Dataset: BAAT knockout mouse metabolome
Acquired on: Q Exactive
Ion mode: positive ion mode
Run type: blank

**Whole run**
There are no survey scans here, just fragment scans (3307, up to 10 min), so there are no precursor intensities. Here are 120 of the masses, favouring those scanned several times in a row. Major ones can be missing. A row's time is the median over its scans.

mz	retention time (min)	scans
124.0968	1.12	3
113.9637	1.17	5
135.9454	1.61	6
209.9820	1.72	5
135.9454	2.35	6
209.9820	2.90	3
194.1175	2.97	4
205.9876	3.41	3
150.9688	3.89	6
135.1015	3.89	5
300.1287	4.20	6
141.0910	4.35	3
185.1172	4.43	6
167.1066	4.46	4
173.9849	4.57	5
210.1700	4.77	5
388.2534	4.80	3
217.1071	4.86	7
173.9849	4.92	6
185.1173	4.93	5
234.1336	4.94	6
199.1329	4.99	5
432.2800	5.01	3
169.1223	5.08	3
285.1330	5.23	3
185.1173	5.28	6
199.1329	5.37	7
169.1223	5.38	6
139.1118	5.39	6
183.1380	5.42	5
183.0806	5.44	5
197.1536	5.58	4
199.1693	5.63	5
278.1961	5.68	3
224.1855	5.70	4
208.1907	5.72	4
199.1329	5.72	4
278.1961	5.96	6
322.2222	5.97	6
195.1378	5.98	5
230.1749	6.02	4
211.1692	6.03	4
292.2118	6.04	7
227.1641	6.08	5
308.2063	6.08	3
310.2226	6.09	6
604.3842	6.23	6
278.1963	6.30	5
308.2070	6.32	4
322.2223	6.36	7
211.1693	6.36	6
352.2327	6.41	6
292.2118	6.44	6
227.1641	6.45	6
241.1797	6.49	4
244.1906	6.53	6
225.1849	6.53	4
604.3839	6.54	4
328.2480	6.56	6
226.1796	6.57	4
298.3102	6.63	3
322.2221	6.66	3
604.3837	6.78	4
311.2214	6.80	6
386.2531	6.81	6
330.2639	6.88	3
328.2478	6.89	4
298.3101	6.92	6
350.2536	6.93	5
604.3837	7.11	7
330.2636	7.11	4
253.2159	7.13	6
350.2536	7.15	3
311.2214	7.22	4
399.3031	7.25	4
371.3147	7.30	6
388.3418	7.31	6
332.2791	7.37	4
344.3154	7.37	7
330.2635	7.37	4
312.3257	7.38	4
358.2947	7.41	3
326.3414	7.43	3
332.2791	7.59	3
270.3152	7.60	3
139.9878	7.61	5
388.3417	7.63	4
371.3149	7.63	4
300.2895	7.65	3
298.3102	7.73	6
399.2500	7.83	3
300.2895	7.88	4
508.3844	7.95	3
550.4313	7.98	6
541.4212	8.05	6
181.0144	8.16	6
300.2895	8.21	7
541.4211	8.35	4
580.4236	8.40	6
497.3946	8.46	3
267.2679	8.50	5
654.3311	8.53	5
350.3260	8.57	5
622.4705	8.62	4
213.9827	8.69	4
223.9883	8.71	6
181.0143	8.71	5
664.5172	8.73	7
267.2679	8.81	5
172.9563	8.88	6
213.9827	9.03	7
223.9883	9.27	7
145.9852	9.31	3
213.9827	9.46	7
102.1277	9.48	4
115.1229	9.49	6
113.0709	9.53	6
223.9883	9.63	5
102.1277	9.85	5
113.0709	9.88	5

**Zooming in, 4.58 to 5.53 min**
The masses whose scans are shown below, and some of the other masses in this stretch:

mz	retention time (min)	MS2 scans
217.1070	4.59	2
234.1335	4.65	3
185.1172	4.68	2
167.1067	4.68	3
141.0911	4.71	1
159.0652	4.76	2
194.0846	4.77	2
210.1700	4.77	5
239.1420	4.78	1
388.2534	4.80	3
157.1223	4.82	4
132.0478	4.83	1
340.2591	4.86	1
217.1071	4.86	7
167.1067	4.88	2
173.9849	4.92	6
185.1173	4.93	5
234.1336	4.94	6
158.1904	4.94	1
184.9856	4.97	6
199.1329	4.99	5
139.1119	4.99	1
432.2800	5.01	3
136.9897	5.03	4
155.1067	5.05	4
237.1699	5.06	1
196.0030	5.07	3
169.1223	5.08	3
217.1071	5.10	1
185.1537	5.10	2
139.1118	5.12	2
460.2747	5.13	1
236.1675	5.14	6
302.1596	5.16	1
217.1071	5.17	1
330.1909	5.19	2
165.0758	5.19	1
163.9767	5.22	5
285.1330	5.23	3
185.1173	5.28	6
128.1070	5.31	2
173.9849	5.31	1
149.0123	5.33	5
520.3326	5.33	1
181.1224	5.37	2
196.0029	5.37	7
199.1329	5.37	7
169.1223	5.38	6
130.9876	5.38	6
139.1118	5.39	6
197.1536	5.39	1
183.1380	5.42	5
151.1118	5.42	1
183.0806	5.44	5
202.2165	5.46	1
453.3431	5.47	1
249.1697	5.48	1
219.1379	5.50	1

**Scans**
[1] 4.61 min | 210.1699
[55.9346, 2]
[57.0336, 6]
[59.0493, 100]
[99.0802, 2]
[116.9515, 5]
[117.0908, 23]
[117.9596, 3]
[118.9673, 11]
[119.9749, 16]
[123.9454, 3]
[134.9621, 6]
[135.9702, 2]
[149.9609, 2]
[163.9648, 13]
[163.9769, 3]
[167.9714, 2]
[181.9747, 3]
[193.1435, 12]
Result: C9H24NO4+; most likely C9H20O4 as [M+NH4]+. No structure assigned. Confidence 0.99. Class: Organooxygen compounds.
Peak formulas, by exact mass:
- 193.1435: C9H21O4+ (NH3 lost)
- 117.0908: C6H13O2+
- 59.0493: C3H7O+
- 57.0336: C3H5O+

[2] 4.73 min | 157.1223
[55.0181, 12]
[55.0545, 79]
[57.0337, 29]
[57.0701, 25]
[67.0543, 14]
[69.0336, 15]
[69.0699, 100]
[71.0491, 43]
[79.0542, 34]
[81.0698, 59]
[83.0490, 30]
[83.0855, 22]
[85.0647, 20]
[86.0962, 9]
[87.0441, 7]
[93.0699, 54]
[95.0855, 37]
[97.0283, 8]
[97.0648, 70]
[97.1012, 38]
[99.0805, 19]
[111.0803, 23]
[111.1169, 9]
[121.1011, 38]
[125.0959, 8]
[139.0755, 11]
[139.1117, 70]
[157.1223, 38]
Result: C9H17O2+; most likely C9H16O2 as [M+H]+. No structure assigned. Confidence 0.95. Class: Lactones.
Peak formulas, by exact mass:
- 157.1223: C9H17O2+ precursor
- 139.1117: C9H15O+ (H2O lost)
- 125.0959: C8H13O+ (CH4O lost)
- 121.1011: C9H13+ (2 H2O lost)
- 111.1169: C8H15+ (CH2O2 lost)
- 111.0803: C7H11O+ (C2H6O lost)
- 99.0805: C6H11O+ (C3H6O lost)
- 97.1012: C7H13+ (C2H4O2 lost)
- 97.0648: C6H9O+ (C3H8O lost)
- 95.0855: C7H11+ (C2H6O2 lost)
- 93.0699: C7H9+
- 87.0441: C4H7O2+ (C5H10 lost)
- 85.0647: C5H9O+ (C4H8O lost)
- 83.0855: C6H11+ (C3H6O2 lost)
- 83.0490: C5H7O+ (C4H10O lost)
- 81.0698: C6H9+ (C3H8O2 lost)
- 79.0542: C6H7+
- 71.0491: C4H7O+ (C5H10O lost)
- 69.0699: C5H9+ (C4H8O2 lost)
- 69.0336: C4H5O+ (C5H12O lost)
- 67.0543: C5H7+ (C4H10O2 lost)
- 57.0701: C4H9+
- 57.0337: C3H5O+
- 55.0545: C4H7+
- 55.0181: C3H3O+
Ranked candidates for C9H16O2 [M+H]+:
- Hept-trans-2-en-1-yl acetate, CCCCC=CCOC(C)=O (0.07)
- hex-2-en-1-yl propanoate, CCCC=CCOC(=O)CC (0.06)
- Delta-nonalactone, CCCCC1CCCC(=O)O1 (0.04)
- Allyl hexanoate, C=CCOC(=O)CCCCC (0.03)
- something else (0.80)

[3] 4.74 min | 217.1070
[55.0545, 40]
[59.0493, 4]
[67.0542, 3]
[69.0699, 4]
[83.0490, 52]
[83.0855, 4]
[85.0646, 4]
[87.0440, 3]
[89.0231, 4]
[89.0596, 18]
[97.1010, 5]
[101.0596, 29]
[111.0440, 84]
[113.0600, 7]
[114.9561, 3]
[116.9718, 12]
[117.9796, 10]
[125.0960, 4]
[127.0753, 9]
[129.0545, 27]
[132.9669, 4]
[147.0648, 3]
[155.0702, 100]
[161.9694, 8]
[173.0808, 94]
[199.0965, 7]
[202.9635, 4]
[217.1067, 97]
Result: Ion formula C10H17O5+; adduct and structure open. Confidence 0.90.
Peak formulas, by exact mass:
- 217.1067: C10H17O5+ precursor
- 199.0965: C10H15O4+ (H2O lost)
- 173.0808: C8H13O4+ (C2H4O lost)
- 155.0702: C8H11O3+ (C2H6O2 lost)
- 129.0545: C6H9O3+ (C4H8O2 lost)
- 127.0753: C7H11O2+ (C3H6O3 lost)
- 125.0960: C8H13O+ (C2H4O4 lost)
- 113.0600: C6H9O2+
- 111.0440: C6H7O2+
- 101.0596: C5H9O2+
- 97.1010: C7H13+
- 89.0596: C4H9O2+
- 85.0646: C5H9O+
- 83.0490: C5H7O+
- 69.0699: C5H9+
- 55.0545: C4H7+

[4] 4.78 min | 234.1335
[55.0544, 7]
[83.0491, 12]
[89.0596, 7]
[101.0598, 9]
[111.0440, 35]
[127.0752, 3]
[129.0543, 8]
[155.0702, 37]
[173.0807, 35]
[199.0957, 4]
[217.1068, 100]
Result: Ion formula C10H20NO5+; adduct and structure open. Confidence 1.00.
Peak formulas, by exact mass:
- 217.1068: C10H17O5+ (NH3 lost)
- 173.0807: C8H13O4+ (C2H7NO lost)
- 155.0702: C8H11O3+
- 129.0543: C6H9O3+
- 111.0440: C6H7O2+
- 101.0598: C5H9O2+
- 89.0596: C4H9O2+
- 83.0491: C5H7O+
- 55.0544: C4H7+

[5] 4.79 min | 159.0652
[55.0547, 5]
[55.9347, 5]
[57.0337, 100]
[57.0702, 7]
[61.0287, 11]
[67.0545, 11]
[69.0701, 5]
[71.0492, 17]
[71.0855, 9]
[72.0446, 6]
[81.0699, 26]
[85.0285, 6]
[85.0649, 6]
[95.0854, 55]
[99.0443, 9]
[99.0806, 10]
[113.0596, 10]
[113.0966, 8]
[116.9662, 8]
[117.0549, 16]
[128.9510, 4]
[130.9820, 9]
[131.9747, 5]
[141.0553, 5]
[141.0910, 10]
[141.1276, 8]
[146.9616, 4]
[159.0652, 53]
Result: Ion formula C7H11O4+; adduct and structure open. Possibly formed in the source. Confidence 0.99.
Peak formulas, by exact mass:
- 159.0652: C7H11O4+ precursor
- 141.0553: C7H9O3+ (H2O lost)
- 117.0549: C5H9O3+ (C2H2O lost)
- 113.0596: C6H9O2+ (CH2O2 lost)
- 99.0443: C5H7O2+ (C2H4O2 lost)
- 85.0649: C5H9O+ (C2H2O3 lost)
- 85.0285: C4H5O2+ (C3H6O2 lost)
- 81.0699: C6H9+ (CH2O4 lost)
- 71.0855: C5H11+ (C2O4 lost)
- 71.0492: C4H7O+ (C3H4O3 lost)
- 69.0701: C5H9+ (C2H2O4 lost)
- 67.0545: C5H7+ (C2H4O4 lost)
- 61.0287: C2H5O2+ (C5H6O2 lost)
- 57.0702: C4H9+
- 57.0337: C3H5O+
- 55.0547: C4H7+

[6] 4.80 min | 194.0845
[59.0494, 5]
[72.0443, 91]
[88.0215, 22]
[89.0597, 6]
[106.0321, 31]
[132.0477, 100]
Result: Ion formula C7H16NO3S+; adduct and structure open. Confidence 0.94.
Peak formulas, by exact mass:
- 132.0477: C5H10NOS+ (C2H6O2 lost)
- 106.0321: C3H8NOS+ (C4H8O2 lost)
- 89.0597: C4H9O2+
- 88.0215: C3H6NS+
- 72.0443: C3H6NO+
- 59.0494: C3H7O+

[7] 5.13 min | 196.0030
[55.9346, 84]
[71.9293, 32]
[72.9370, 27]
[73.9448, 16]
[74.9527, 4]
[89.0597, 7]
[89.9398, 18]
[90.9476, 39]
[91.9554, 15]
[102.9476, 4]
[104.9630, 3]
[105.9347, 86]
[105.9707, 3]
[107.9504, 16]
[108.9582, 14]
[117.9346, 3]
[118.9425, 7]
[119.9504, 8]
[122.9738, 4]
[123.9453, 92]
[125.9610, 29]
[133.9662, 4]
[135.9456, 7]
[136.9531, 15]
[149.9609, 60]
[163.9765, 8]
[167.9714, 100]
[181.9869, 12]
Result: Reads as inorganic or metal-containing ion. Confidence 0.80.

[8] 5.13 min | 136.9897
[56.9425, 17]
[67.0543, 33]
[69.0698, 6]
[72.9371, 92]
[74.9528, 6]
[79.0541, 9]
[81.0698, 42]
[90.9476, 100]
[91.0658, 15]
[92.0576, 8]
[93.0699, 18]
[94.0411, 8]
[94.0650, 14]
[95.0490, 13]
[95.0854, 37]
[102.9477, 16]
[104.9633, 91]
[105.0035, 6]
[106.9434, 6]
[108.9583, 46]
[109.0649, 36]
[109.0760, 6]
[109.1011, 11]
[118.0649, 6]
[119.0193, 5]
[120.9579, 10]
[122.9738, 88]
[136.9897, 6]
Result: Reads as inorganic or metal-containing ion. Confidence 0.80.

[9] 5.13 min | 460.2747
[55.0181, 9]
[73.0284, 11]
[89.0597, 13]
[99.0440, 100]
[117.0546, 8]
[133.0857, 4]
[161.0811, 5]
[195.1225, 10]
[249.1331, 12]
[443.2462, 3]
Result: C19H42NO11+; most likely C19H38O11 as [M+NH4]+. No structure assigned. Confidence 0.98.
Peak formulas, by exact mass:
- 249.1331: C11H21O6+
- 195.1225: C8H19O5+
- 161.0811: C7H13O4+
- 133.0857: C6H13O3+
- 117.0546: C5H9O3+
- 99.0440: C5H7O2+
- 89.0597: C4H9O2+
- 73.0284: C3H5O2+
- 55.0181: C3H3O+
Ranked candidates for C19H38O11 [M+NH4]+:
- O=C(O)CCOCCOCCOCCOCCOCCOCCOCCOCCO (0.20)
- O=C(CCOCCOCCOCCOCCO)OCCOCCOCCOCCO (in silico) (0.15)
- something else (0.65)

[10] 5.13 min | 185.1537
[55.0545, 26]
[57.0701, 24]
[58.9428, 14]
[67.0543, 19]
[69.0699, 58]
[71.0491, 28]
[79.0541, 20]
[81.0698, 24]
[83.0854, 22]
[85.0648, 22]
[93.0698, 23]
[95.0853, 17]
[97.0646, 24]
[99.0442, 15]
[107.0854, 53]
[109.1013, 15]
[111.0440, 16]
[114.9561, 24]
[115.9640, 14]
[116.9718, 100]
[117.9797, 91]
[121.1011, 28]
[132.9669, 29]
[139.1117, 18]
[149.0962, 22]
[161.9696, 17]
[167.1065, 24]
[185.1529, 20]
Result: C11H21O2+; most likely C11H20O2 as [M+H]+. No structure assigned. Confidence 0.93.
Peak formulas, by exact mass:
- 185.1529: C11H21O2+ precursor
- 139.1117: C9H15O+ (C2H6O lost)
- 121.1011: C9H13+
- 109.1013: C8H13+ (C3H8O2 lost)
- 107.0854: C8H11+
- 99.0442: C5H7O2+ (C6H14 lost)
- 97.0646: C6H9O+ (C5H12O lost)
- 95.0853: C7H11+ (C4H10O2 lost)
- 93.0698: C7H9+
- 85.0648: C5H9O+
- 83.0854: C6H11+
- 81.0698: C6H9+
- 79.0541: C6H7+
- 71.0491: C4H7O+
- 69.0699: C5H9+
- 67.0543: C5H7+
- 57.0701: C4H9+
- 55.0545: C4H7+

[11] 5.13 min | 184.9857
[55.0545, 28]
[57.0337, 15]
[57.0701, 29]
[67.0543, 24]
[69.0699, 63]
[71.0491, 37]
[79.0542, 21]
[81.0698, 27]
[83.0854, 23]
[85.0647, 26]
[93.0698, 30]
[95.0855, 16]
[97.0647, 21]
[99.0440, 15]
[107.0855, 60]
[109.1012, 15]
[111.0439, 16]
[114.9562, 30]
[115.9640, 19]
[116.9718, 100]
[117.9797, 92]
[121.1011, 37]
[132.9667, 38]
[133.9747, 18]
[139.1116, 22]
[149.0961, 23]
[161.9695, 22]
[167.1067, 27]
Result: Reads as inorganic or metal-containing ion. This scan alone may not settle the call. Confidence 0.78.

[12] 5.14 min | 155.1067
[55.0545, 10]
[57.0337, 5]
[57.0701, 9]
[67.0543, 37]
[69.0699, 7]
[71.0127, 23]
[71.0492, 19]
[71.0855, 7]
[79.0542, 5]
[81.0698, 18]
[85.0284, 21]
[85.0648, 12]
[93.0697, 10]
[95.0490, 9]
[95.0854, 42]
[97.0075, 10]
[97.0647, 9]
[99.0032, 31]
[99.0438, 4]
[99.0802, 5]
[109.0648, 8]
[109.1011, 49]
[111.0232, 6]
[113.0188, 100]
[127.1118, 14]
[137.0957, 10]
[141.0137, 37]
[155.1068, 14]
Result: C9H15O2+; most likely C9H14O2 as [M+H]+. No structure assigned. Confidence 0.76.
Peak formulas, by exact mass:
- 155.1068: C9H15O2+ precursor
- 137.0957: C9H13O+ (H2O lost)
- 127.1118: C8H15O+ (CO lost)
- 109.1011: C8H13+ (CH2O2 lost)
- 109.0648: C7H9O+ (C2H6O lost)
- 99.0802: C6H11O+ (C3H4O lost)
- 99.0438: C5H7O2+ (C4H8 lost)
- 97.0647: C6H9O+ (C3H6O lost)
- 95.0854: C7H11+ (C2H4O2 lost)
- 95.0490: C6H7O+ (C3H8O lost)
- 93.0697: C7H9+ (C2H6O2 lost)
- 85.0648: C5H9O+ (C4H6O lost)
- 85.0284: C4H5O2+ (C5H10 lost)
- 81.0698: C6H9+ (C3H6O2 lost)
- 79.0542: C6H7+ (C3H8O2 lost)
- 71.0855: C5H11+ (C4H4O2 lost)
- 71.0492: C4H7O+ (C5H8O lost)
- 71.0127: C3H3O2+ (C6H12 lost)
- 69.0699: C5H9+ (C4H6O2 lost)
- 67.0543: C5H7+ (C4H8O2 lost)
- 57.0701: C4H9+ (C5H6O2 lost)
- 57.0337: C3H5O+ (C6H10O lost)
- 55.0545: C4H7+
Ranked candidates for C9H14O2 [M+H]+:
- 5-pentyl-3H-furan-2-one, CCCCCC1=CCC(=O)O1 (0.23)
- something else (0.77)

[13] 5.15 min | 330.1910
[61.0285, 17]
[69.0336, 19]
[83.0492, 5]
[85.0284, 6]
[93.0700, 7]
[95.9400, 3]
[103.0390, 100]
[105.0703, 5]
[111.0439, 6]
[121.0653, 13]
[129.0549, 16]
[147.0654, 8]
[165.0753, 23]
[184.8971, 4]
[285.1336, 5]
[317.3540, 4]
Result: Ion formula C16H28NO6+; adduct and structure open. Confidence 0.99.
Peak formulas, by exact mass:
- 285.1336: C14H21O6+ (C2H7N lost)
- 165.0753: C6H13O5+
- 147.0654: C6H11O4+
- 129.0549: C6H9O3+
- 121.0653: C8H9O+
- 111.0439: C6H7O2+
- 105.0703: C8H9+
- 103.0390: C4H7O3+
- 93.0700: C7H9+
- 85.0284: C4H5O2+
- 83.0492: C5H7O+
- 69.0336: C4H5O+
- 61.0285: C2H5O2+

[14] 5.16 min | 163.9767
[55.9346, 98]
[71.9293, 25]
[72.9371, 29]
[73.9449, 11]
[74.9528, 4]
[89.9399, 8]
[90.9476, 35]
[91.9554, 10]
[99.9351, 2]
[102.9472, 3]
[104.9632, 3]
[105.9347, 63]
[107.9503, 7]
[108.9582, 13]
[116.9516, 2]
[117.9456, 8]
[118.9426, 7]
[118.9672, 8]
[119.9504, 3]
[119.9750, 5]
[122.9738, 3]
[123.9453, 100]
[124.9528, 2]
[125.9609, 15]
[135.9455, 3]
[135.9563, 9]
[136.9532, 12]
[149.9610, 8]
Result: Reads as inorganic or metal-containing ion. Confidence 0.80.

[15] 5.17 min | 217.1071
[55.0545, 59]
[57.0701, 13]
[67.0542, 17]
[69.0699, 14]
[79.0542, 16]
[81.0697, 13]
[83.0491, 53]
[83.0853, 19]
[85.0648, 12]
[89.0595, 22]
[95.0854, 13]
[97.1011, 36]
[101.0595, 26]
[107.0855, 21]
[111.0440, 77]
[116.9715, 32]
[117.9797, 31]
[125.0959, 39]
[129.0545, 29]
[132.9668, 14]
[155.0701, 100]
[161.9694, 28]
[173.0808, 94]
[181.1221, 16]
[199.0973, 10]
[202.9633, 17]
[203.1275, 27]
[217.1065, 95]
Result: Best ion formula, uncertain: C10H17O5+. Confidence 0.71.
Peak formulas, by exact mass:
- 217.1065: C10H17O5+ precursor
- 199.0973: C10H15O4+ (H2O lost)
- 173.0808: C8H13O4+ (C2H4O lost)
- 155.0701: C8H11O3+ (C2H6O2 lost)
- 129.0545: C6H9O3+ (C4H8O2 lost)
- 125.0959: C8H13O+ (C2H4O4 lost)
- 111.0440: C6H7O2+
- 107.0855: C8H11+
- 101.0595: C5H9O2+
- 97.1011: C7H13+
- 95.0854: C7H11+
- 89.0595: C4H9O2+
- 85.0648: C5H9O+
- 83.0853: C6H11+
- 83.0491: C5H7O+
- 81.0697: C6H9+
- 79.0542: C6H7+
- 69.0699: C5H9+
- 67.0542: C5H7+
- 57.0701: C4H9+
- 55.0545: C4H7+
Ranked candidates for C10H16O5 [M+H]+:
- Lactone G (AA-DEG), O=C1CCCCC(=O)OCCOCCO1 (0.15)
- something else (0.85)

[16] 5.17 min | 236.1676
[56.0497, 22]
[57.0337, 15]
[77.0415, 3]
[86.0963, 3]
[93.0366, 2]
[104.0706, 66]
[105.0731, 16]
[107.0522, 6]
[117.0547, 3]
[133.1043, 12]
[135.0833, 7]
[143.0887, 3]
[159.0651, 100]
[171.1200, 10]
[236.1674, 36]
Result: Small ions: 104.0706 C4H10NO2+. No confident formula. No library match.

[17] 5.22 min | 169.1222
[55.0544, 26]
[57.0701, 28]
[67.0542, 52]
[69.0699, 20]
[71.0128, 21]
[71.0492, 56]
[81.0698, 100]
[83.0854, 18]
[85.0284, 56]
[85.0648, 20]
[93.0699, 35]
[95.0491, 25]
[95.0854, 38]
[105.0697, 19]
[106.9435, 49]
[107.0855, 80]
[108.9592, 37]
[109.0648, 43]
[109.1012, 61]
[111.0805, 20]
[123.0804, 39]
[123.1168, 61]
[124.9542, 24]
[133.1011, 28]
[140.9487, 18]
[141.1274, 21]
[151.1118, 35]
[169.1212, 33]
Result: The ion is best explained as C10H17O2+.
Peak formulas, by exact mass:
- 169.1212: C10H17O2+ precursor
- 151.1118: C10H15O+ (H2O lost)
- 141.1274: C9H17O+ (CO lost)
- 133.1011: C10H13+ (2 H2O lost)
- 123.1168: C9H15+ (CH2O2 lost)
- 123.0804: C8H11O+ (C2H6O lost)
- 111.0805: C7H11O+ (C3H6O lost)
- 109.1012: C8H13+ (C2H4O2 lost)
- 109.0648: C7H9O+ (C3H8O lost)
- 107.0855: C8H11+ (C2H6O2 lost)
- 105.0697: C8H9+
- 95.0854: C7H11+ (C3H6O2 lost)
- 95.0491: C6H7O+ (C4H10O lost)
- 93.0699: C7H9+ (C3H8O2 lost)
- 85.0648: C5H9O+ (C5H8O lost)
- 85.0284: C4H5O2+ (C6H12 lost)
- 83.0854: C6H11+ (C4H6O2 lost)
- 81.0698: C6H9+ (C4H8O2 lost)
- 71.0492: C4H7O+ (C6H10O lost)
- 71.0128: C3H3O2+ (C7H14 lost)
- 69.0699: C5H9+
- 67.0542: C5H7+
- 57.0701: C4H9+
- 55.0544: C4H7+

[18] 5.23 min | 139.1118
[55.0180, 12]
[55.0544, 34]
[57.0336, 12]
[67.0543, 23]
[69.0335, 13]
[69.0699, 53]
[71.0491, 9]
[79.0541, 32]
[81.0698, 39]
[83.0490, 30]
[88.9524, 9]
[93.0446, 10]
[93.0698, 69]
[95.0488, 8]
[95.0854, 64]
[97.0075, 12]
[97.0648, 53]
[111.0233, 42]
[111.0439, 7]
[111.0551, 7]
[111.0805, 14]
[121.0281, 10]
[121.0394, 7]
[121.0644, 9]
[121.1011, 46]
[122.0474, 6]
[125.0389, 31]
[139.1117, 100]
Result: Ion formula C9H15O+; adduct and structure open. Confidence 1.00.
Peak formulas, by exact mass:
- 139.1117: C9H15O+ precursor
- 121.1011: C9H13+ (H2O lost)
- 111.0805: C7H11O+ (C2H4 lost)
- 97.0648: C6H9O+ (C3H6 lost)
- 95.0854: C7H11+ (C2H4O lost)
- 95.0488: C6H7O+ (C3H8 lost)
- 93.0698: C7H9+ (C2H6O lost)
- 83.0490: C5H7O+ (C4H8 lost)
- 81.0698: C6H9+ (C3H6O lost)
- 79.0541: C6H7+ (C3H8O lost)
- 71.0491: C4H7O+ (C5H8 lost)
- 69.0699: C5H9+ (C4H6O lost)
- 69.0335: C4H5O+ (C5H10 lost)
- 67.0543: C5H7+ (C4H8O lost)
- 57.0336: C3H5O+ (C6H10 lost)
- 55.0544: C4H7+ (C5H8O lost)
- 55.0180: C3H3O+ (C6H12 lost)

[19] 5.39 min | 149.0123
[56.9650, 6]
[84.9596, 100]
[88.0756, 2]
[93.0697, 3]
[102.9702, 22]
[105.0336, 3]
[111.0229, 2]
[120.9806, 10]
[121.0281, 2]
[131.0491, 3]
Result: Reads as calcium adduct ion (CaC3H9O4+). Confidence 0.72.

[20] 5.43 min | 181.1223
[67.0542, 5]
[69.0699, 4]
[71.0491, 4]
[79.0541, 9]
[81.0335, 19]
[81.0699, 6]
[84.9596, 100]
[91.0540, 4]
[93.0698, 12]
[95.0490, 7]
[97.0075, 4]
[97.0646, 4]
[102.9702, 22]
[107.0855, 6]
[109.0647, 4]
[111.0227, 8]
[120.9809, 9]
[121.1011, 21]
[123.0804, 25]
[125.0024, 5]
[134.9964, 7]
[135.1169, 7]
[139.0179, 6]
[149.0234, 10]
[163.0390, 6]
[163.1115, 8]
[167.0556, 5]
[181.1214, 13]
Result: [M+H]+ of C11H16O2; best candidate, uncertain: Dihydroactinidiolide, CC1(C)CCCC2(C)OC(=O)C=C12. Some main peaks are unassigned, so the spectrum may be mixed.

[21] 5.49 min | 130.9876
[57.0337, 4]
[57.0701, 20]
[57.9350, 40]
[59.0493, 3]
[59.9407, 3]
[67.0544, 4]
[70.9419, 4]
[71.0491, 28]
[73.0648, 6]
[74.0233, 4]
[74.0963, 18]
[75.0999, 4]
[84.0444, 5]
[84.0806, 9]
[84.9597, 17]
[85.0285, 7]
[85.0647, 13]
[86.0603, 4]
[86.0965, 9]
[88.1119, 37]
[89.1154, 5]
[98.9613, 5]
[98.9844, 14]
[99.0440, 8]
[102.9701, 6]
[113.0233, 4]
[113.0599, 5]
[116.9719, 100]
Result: No confident formula. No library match.

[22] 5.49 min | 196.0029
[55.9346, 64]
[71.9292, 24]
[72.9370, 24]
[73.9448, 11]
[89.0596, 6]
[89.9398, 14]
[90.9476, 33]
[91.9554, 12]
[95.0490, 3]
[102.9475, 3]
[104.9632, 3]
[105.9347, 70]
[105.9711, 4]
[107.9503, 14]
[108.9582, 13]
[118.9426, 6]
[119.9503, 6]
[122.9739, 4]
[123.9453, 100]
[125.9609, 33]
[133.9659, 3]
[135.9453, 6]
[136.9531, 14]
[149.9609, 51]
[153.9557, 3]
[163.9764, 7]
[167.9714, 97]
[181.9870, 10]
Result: Reads as inorganic or metal-containing ion. Confidence 0.80.

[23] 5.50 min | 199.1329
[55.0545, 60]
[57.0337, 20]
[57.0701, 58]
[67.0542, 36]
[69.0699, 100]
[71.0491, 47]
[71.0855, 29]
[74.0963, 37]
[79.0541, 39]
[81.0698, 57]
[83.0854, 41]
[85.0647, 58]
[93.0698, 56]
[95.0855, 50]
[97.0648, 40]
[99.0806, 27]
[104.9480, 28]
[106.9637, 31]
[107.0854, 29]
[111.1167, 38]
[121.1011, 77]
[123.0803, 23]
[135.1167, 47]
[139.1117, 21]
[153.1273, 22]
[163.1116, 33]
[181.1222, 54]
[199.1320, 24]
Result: Ion formula C11H19O3+; adduct and structure open. Confidence 1.00.
Peak formulas, by exact mass:
- 199.1320: C11H19O3+ precursor
- 181.1222: C11H17O2+ (H2O lost)
- 163.1116: C11H15O+ (2 H2O lost)
- 153.1273: C10H17O+ (CH2O2 lost)
- 139.1117: C9H15O+ (C2H4O2 lost)
- 135.1167: C10H15+ (CH2O2 + H2O lost)
- 123.0803: C8H11O+ (C3H8O2 lost)
- 121.1011: C9H13+ (C2H6O3 lost)
- 111.1167: C8H15+ (C3H4O3 lost)
- 107.0854: C8H11+ (C3H8O3 lost)
- 99.0806: C6H11O+
- 97.0648: C6H9O+
- 95.0855: C7H11+
- 93.0698: C7H9+
- 85.0647: C5H9O+
- 83.0854: C6H11+
- 81.0698: C6H9+
- 79.0541: C6H7+
- 71.0855: C5H11+
- 71.0491: C4H7O+
- 69.0699: C5H9+
- 67.0542: C5H7+
- 57.0701: C4H9+
- 57.0337: C3H5O+
- 55.0545: C4H7+

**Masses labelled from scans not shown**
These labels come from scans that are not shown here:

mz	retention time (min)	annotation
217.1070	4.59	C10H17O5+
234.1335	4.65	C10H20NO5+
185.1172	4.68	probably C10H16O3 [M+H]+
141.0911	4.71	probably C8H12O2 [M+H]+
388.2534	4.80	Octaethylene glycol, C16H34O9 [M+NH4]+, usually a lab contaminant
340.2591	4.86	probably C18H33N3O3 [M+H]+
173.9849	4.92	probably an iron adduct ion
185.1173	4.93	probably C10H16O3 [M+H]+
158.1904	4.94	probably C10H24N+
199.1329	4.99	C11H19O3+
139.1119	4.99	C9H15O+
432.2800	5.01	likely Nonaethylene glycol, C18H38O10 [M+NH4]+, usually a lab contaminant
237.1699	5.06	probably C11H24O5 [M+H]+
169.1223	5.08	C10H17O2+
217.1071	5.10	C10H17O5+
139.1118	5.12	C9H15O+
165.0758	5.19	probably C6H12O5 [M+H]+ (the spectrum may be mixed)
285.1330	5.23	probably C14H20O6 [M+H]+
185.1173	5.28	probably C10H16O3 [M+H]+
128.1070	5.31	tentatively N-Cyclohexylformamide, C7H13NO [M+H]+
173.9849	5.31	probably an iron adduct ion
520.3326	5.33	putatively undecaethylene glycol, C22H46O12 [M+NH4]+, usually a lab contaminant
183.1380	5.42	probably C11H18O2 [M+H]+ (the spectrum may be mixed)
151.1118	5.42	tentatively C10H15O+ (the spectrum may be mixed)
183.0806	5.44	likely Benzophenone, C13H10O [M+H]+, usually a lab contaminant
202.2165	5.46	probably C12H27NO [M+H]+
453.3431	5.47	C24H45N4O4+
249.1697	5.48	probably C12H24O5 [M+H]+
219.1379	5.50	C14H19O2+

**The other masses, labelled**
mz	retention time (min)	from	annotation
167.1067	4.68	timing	probably [M+H-H2O]+ of the molecule that gives 185.1172 (C10H16O3)
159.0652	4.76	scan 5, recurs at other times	C7H11O4+ (perhaps background, or a peak's tail)
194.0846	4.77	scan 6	C7H16NO3S+
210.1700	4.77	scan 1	probably C9H20O4 [M+NH4]+
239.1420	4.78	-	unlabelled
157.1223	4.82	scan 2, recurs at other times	probably C9H16O2 [M+H]+ (perhaps background, or a peak's tail)
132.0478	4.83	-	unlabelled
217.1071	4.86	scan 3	C10H17O5+
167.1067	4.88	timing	probably [M+H-H2O]+ of the molecule that gives 185.1173 (C10H16O3)
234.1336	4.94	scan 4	C10H20NO5+
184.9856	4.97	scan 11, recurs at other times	probably an inorganic or metal-containing ion (perhaps background, or a peak's tail)
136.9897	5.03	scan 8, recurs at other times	probably an inorganic or metal-containing ion (perhaps background, or a peak's tail)
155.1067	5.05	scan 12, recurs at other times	probably C9H14O2 [M+H]+ (perhaps background, or a peak's tail)
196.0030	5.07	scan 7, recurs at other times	probably an inorganic or metal-containing ion (perhaps background, or a peak's tail)
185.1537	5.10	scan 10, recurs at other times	probably C11H20O2 [M+H]+ (perhaps background, or a peak's tail)
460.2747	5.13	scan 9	probably C19H38O11 [M+NH4]+
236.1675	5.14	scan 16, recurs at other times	unlabelled (perhaps background, or a peak's tail)
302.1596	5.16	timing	probably [M+NH4]+ of the molecule that gives 285.1330 (C14H20O6)
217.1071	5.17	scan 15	tentatively C10H17O5+
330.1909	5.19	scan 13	C16H28NO6+
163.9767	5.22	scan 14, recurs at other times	probably an inorganic or metal-containing ion (perhaps background, or a peak's tail)
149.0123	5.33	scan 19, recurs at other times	probably a calcium adduct ion (perhaps background, or a peak's tail)
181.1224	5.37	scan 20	tentatively Dihydroactinidiolide, C11H16O2 [M+H]+ (the spectrum may be mixed)
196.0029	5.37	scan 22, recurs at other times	probably an inorganic or metal-containing ion (perhaps background, or a peak's tail)
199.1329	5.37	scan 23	C11H19O3+
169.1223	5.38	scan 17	C10H17O2+
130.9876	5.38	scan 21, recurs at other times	unlabelled (perhaps background, or a peak's tail)
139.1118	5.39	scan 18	C9H15O+
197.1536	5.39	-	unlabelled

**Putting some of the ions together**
- At 4.68 min, 2 masses probably come from one molecule, C10H16O3: 185.1172 [M+H]+ and 167.1067 [M+H-H2O]+.
- At 4.93 min, 2 masses probably come from one molecule, C10H16O3: 185.1173 [M+H]+ and 167.1067 [M+H-H2O]+.
- At 5.23 min, 2 masses probably come from one molecule, C14H20O6: 285.1330 [M+H]+ and 302.1596 [M+NH4]+.